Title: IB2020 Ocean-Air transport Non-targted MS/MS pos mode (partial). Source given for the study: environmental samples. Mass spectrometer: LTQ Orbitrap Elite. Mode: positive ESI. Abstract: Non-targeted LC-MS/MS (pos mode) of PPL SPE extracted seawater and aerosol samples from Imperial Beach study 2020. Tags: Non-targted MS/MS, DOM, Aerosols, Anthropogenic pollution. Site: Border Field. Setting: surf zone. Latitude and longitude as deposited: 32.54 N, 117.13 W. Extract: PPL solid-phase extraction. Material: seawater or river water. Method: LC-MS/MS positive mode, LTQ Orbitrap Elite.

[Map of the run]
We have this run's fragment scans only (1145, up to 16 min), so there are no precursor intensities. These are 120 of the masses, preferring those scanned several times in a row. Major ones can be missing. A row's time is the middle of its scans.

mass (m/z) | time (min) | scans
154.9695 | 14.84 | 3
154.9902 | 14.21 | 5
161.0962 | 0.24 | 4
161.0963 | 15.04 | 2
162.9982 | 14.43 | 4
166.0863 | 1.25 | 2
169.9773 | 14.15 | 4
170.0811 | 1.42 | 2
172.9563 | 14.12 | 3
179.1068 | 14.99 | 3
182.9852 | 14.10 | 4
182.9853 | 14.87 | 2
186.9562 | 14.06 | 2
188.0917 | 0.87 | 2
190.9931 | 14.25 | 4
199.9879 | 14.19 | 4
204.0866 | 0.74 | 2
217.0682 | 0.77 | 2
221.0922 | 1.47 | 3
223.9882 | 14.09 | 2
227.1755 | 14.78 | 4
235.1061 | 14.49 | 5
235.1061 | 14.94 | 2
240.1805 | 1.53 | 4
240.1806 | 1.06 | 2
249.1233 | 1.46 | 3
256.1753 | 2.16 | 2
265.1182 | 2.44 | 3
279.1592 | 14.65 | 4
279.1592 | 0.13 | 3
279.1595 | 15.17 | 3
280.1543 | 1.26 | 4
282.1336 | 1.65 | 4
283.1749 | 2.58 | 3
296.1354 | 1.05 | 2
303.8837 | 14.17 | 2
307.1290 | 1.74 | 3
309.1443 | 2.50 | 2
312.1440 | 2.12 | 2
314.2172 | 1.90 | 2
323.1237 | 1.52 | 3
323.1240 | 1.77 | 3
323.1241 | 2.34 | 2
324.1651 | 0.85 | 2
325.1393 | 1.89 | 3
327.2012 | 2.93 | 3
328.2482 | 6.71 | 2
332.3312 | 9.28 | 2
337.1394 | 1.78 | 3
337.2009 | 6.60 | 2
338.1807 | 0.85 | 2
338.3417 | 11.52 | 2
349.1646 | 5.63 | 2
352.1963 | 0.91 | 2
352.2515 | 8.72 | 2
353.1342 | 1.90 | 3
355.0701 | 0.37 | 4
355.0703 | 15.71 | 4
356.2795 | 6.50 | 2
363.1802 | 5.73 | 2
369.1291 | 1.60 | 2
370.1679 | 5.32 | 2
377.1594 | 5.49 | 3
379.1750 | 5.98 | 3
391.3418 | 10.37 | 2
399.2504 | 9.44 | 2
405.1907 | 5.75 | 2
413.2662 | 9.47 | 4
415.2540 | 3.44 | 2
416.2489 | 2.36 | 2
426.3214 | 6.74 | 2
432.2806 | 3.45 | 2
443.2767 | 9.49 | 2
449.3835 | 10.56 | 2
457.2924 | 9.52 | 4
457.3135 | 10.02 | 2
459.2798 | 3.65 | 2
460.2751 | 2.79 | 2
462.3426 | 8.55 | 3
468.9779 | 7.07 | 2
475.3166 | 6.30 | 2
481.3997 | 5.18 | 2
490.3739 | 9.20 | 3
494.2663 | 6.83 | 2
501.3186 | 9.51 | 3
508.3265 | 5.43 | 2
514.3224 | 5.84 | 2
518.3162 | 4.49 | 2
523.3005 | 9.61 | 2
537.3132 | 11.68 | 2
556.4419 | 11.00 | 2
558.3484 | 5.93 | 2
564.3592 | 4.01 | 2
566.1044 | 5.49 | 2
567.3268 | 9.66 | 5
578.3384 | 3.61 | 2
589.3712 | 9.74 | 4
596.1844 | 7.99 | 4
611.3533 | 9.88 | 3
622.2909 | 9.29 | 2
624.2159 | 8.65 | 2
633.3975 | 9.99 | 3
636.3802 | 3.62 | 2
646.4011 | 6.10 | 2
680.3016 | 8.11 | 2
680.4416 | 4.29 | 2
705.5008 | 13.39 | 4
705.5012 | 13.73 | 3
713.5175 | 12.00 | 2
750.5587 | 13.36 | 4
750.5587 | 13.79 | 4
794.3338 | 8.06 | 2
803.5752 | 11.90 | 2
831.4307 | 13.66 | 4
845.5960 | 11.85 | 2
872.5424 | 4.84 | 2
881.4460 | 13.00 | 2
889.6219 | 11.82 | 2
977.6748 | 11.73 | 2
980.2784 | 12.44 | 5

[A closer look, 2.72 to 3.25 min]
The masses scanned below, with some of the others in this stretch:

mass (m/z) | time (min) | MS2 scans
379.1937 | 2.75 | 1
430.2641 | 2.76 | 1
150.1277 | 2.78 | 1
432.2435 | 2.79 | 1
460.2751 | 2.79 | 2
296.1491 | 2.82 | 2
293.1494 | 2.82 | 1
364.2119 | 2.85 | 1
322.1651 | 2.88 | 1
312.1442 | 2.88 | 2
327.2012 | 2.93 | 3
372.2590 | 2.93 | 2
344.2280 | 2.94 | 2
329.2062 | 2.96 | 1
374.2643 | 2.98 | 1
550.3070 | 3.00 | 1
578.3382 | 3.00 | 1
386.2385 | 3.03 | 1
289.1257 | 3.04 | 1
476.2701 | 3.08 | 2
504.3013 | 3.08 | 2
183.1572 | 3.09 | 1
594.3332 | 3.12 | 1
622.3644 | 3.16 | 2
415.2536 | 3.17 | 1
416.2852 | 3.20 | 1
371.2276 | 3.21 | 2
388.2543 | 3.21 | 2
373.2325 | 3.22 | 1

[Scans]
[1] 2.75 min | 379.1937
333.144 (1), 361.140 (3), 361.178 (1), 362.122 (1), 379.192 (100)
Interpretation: Ion formula C15H32NaO9+; adduct and structure open. Another ion of the same compound would help confirm this.

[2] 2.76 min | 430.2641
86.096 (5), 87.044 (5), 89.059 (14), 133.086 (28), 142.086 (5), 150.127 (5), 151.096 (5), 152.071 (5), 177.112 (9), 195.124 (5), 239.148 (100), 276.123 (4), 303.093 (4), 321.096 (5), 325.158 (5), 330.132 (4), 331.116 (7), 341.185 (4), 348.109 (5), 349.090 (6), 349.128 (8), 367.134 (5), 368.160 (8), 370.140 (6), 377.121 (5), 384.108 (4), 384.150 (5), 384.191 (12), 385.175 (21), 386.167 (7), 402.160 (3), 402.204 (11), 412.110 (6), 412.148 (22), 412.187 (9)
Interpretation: Best ion formula, uncertain: C18H40NO10+. The call may need more than this one scan.
Annotated peaks: 239.148 = C10H23O6+; 177.112 = C8H17O4+; 152.071 = C8H10NO2+; 151.096 = C6H15O4+; 150.127 = C10H16N+; 133.086 = C6H13O3+; 89.059 = C4H9O2+; 87.044 = C4H7O2+

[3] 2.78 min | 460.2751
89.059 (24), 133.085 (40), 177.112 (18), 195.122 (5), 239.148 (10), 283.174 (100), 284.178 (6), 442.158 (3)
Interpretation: Best ion formula, uncertain: C19H42NO11+.
Possible structures for C19H38O11 [M+NH4]+ (probability): O=C(O)CCOCCOCCOCCOCCOCCOCCOCCOCCO: 0.12; OCCOCCOCCOCCOCCOCCOC1CC(CO)C(O)C(O)C1O (in silico): 0.05; not listed: 0.83
Annotated peaks: 283.174 = C12H27O7+; 239.148 = C10H23O6+; 195.122 = C8H19O5+; 177.112 = C8H17O4+; 133.085 = C6H13O3+; 89.059 = C4H9O2+

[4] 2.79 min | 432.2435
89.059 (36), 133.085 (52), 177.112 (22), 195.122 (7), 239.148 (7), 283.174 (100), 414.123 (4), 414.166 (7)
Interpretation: Best ion formula, uncertain: C17H38NO11+.
Possible structures for C17H34O11 [M+NH4]+ (probability): OCCOCCOCCOCCOCCOCCOC1OCC(O)C(O)C1O (in silico): 0.09; O=C(O)OCCOCCOCCOCCOCCOCCOCCOCCO: 0.08; OCCOCCOCCOCCOCCOCCOC1OC(CO)C(O)C1O (in silico): 0.04; not listed: 0.79
Annotated peaks: 283.174 = C12H27O7+; 239.148 = C10H23O6+; 195.122 = C8H19O5+; 177.112 = C8H17O4+; 133.085 = C6H13O3+; 89.059 = C4H9O2+

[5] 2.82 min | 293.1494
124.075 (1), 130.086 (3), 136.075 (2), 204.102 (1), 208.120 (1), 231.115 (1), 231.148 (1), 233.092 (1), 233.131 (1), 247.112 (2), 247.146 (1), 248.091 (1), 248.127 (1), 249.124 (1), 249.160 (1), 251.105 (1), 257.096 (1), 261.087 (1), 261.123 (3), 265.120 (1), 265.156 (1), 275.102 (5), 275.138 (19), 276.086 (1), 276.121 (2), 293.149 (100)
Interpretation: Best ion formula, uncertain: C15H21N2O4+.
Annotated peaks: 293.149 = precursor; 275.138 = C15H19N2O3+ (loss of H2O); 261.123 = C14H17N2O3+ (loss of CH4O); 248.127 = C14H18NO3+ (loss of CH3NO); 248.091 = C13H14NO4+ (loss of C2H7N); 233.092 = C12H13N2O3+ (loss of C3H8O); 231.148 = C14H19N2O+ (loss of CH2O3); 136.075 = C8H10NO+; 130.086 = C6H12NO2+; 124.075 = C7H10NO+

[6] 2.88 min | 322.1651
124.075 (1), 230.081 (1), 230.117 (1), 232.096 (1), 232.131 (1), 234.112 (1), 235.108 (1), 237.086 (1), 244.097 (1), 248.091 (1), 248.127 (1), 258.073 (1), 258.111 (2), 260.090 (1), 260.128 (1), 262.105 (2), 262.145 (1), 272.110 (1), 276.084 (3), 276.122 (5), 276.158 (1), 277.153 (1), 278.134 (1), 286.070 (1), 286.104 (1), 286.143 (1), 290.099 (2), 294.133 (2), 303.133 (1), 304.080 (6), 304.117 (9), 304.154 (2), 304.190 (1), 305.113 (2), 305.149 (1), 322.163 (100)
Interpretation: Precursor loses H2O to 304.154, C2H4 to 294.133, C2H6O to 276.122. Low-mass fragments fit 124.075 C7H10NO+.

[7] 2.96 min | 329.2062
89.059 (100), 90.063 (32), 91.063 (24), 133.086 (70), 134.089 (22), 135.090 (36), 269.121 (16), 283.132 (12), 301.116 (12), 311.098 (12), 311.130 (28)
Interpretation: Best ion formula, uncertain: C16H29N2O5+. This scan alone may not settle the call.

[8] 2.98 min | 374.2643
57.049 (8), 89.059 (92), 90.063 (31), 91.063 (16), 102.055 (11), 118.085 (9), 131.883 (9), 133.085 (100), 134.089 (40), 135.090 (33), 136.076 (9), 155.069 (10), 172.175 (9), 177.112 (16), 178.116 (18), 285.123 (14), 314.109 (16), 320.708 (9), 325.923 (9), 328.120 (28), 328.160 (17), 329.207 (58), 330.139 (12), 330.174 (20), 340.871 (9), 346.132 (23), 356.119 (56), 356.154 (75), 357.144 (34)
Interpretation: Low-mass fragments fit 136.076 C8H10NO+, 133.085 C6H13O3+, 102.055 C4H8NO2+, 89.059 C4H9O2+. Commonly read as 133.085 (polyethylene glycol unit), 89.059 (polyethylene glycol unit), though other structures fit.

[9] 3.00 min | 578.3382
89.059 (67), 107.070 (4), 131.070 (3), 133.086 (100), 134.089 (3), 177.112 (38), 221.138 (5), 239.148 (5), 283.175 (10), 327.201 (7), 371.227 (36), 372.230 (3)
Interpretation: Best ion formula, uncertain: C24H52NO14+. Likely class: Organooxygen compounds.
Annotated peaks: 371.227 = C16H35O9+; 327.201 = C14H31O8+; 283.175 = C12H27O7+; 239.148 = C10H23O6+; 221.138 = C10H21O5+; 177.112 = C8H17O4+; 133.086 = C6H13O3+; 107.070 = C4H11O3+; 89.059 = C4H9O2+

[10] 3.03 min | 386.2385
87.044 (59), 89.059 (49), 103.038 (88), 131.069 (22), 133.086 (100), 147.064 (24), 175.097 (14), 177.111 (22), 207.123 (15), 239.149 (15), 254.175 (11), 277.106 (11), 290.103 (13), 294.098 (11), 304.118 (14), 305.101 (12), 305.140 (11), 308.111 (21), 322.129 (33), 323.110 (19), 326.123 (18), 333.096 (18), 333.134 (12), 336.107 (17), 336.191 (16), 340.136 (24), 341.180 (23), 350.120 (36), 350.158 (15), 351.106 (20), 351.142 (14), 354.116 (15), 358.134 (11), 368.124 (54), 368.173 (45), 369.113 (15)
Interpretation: Ion formula C16H36NO9+; adduct and structure open. This scan alone may not settle the call.

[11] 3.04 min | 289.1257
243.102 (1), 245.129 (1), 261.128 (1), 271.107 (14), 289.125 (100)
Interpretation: Ion formula C11H22NaO7+; adduct and structure open. Another ion of the same compound would help confirm this.

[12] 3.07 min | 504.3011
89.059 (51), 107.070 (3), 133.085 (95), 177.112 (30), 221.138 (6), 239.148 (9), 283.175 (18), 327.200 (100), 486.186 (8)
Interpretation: C21H46NO12+; most likely C21H42O12 as [M+NH4]+. No structure assigned. Likely class: Organooxygen compounds.
Annotated peaks: 327.200 = C14H31O8+; 283.175 = C12H27O7+; 239.148 = C10H23O6+; 221.138 = C10H21O5+; 177.112 = C8H17O4+; 133.085 = C6H13O3+; 89.059 = C4H9O2+

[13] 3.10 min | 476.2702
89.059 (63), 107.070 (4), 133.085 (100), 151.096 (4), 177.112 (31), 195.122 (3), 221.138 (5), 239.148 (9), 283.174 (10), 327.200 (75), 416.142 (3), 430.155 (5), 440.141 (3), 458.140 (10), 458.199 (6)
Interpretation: C19H42NO12+; most likely C19H38O12 as [M+NH4]+. No structure assigned.
Possible structures for C19H38O12 [M+NH4]+ (probability): OCCOCCOCCOCCOCCOCCOCCOC1OCC(O)C(O)C1O (in silico): 0.14; OCCOCCOCCOCCOCCOCCOCCOC1OC(CO)C(O)C1O (in silico): 0.03; not listed: 0.83
Annotated peaks: 327.200 = C14H31O8+; 283.174 = C12H27O7+; 239.148 = C10H23O6+; 221.138 = C10H21O5+; 177.112 = C8H17O4+; 151.096 = C6H15O4+; 133.085 = C6H13O3+; 107.070 = C4H11O3+; 89.059 = C4H9O2+

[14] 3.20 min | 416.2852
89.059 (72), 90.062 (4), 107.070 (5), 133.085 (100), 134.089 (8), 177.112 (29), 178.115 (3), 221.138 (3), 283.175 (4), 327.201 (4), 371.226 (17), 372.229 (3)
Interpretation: C18H42NO9+; most likely C18H38O9 as [M+NH4]+. No structure assigned. Likely class: Organooxygen compounds.
Possible structures for C18H38O9 [M+NH4]+ (probability): 3,6,9,12,15,18,21,24-octaoxahexacosan-1-ol, CCOCCOCCOCCOCCOCCOCCOCCOCCO: 0.41; not listed: 0.59
Annotated peaks: 371.226 = C16H35O9+ (loss of C2H7N); 327.201 = C14H31O8+ (loss of C4H11NO); 283.175 = C12H27O7+; 177.112 = C8H17O4+; 133.085 = C6H13O3+; 107.070 = C4H11O3+; 89.059 = C4H9O2+

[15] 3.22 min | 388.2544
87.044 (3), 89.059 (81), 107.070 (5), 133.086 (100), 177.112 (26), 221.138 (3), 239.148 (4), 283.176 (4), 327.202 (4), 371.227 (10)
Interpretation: [M+NH4]+ of C16H34O9, probably Octaethylene glycol, OCCOCCOCCOCCOCCOCCOCCOCCO. Likely class: Organooxygen compounds.
Possible structures for C16H34O9 [M+NH4]+ (probability): Octaethylene glycol, OCCOCCOCCOCCOCCOCCOCCOCCO: 0.89; not listed: 0.11
Annotated peaks: 371.227 = C16H35O9+ (loss of NH3); 177.112 = C8H17O4+; 133.086 = C6H13O3+; 107.070 = C4H11O3+; 89.059 = C4H9O2+

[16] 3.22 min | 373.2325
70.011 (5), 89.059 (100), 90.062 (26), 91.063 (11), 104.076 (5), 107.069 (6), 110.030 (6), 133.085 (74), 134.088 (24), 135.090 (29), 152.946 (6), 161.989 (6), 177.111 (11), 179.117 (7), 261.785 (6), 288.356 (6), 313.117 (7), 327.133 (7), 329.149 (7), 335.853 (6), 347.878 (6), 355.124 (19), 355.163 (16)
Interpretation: Low-mass fragments fit 133.085 C6H13O3+, 89.059 C4H9O2+. Commonly read as 133.085 (polyethylene glycol unit), 89.059 (polyethylene glycol unit), though other structures fit.

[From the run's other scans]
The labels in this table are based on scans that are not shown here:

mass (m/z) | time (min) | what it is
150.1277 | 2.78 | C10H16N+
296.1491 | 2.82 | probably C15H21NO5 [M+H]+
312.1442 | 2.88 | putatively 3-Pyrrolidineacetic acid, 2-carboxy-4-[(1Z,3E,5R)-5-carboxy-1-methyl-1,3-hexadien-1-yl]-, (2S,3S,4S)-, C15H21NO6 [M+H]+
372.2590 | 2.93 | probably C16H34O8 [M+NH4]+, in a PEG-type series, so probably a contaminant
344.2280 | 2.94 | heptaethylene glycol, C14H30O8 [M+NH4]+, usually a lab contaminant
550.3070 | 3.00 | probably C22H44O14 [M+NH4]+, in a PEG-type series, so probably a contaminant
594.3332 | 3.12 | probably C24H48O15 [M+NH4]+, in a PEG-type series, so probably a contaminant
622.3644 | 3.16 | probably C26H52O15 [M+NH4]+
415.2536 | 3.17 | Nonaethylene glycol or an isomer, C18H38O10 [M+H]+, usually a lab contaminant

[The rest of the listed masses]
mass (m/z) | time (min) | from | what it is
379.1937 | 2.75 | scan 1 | probably C15H32NaO9+
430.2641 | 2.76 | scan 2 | tentatively C18H40NO10+, in a PEG-type series, so probably a contaminant
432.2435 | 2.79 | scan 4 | tentatively C17H38NO11+
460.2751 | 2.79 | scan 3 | tentatively C19H42NO11+
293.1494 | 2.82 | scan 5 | tentatively C15H21N2O4+
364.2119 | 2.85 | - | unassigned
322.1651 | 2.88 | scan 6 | unassigned
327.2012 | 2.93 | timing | probably [M+H]+ of the molecule that gives 344.2280 (heptaethylene glycol), usually a lab contaminant
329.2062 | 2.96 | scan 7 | tentatively C16H29N2O5+
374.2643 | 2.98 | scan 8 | unassigned
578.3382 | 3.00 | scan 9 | tentatively C24H52NO14+
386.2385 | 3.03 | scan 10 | probably C16H36NO9+, in a PEG-type series, so probably a contaminant
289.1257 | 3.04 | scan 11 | probably C11H22NaO7+
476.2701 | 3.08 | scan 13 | probably C19H38O12 [M+NH4]+
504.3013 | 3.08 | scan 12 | probably C21H42O12 [M+NH4]+
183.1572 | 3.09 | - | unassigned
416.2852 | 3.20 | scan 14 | probably C18H38O9 [M+NH4]+, in a PEG-type series, so probably a contaminant
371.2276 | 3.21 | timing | probably [M+H]+ of the molecule that gives 388.2543 (likely Octaethylene glycol), usually a lab contaminant
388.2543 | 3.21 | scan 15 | likely Octaethylene glycol, C16H34O9 [M+NH4]+, usually a lab contaminant
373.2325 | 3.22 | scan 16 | unassigned

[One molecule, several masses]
- At 2.94 min, 2 masses probably come from one molecule, heptaethylene glycol (C14H30O8), usually a lab contaminant: 344.2280 [M+NH4]+ and 327.2012 [M+H]+.
- At 3.21 min, 2 masses probably come from one molecule, likely Octaethylene glycol (C16H34O9), usually a lab contaminant: 388.2543 [M+NH4]+ and 371.2276 [M+H]+.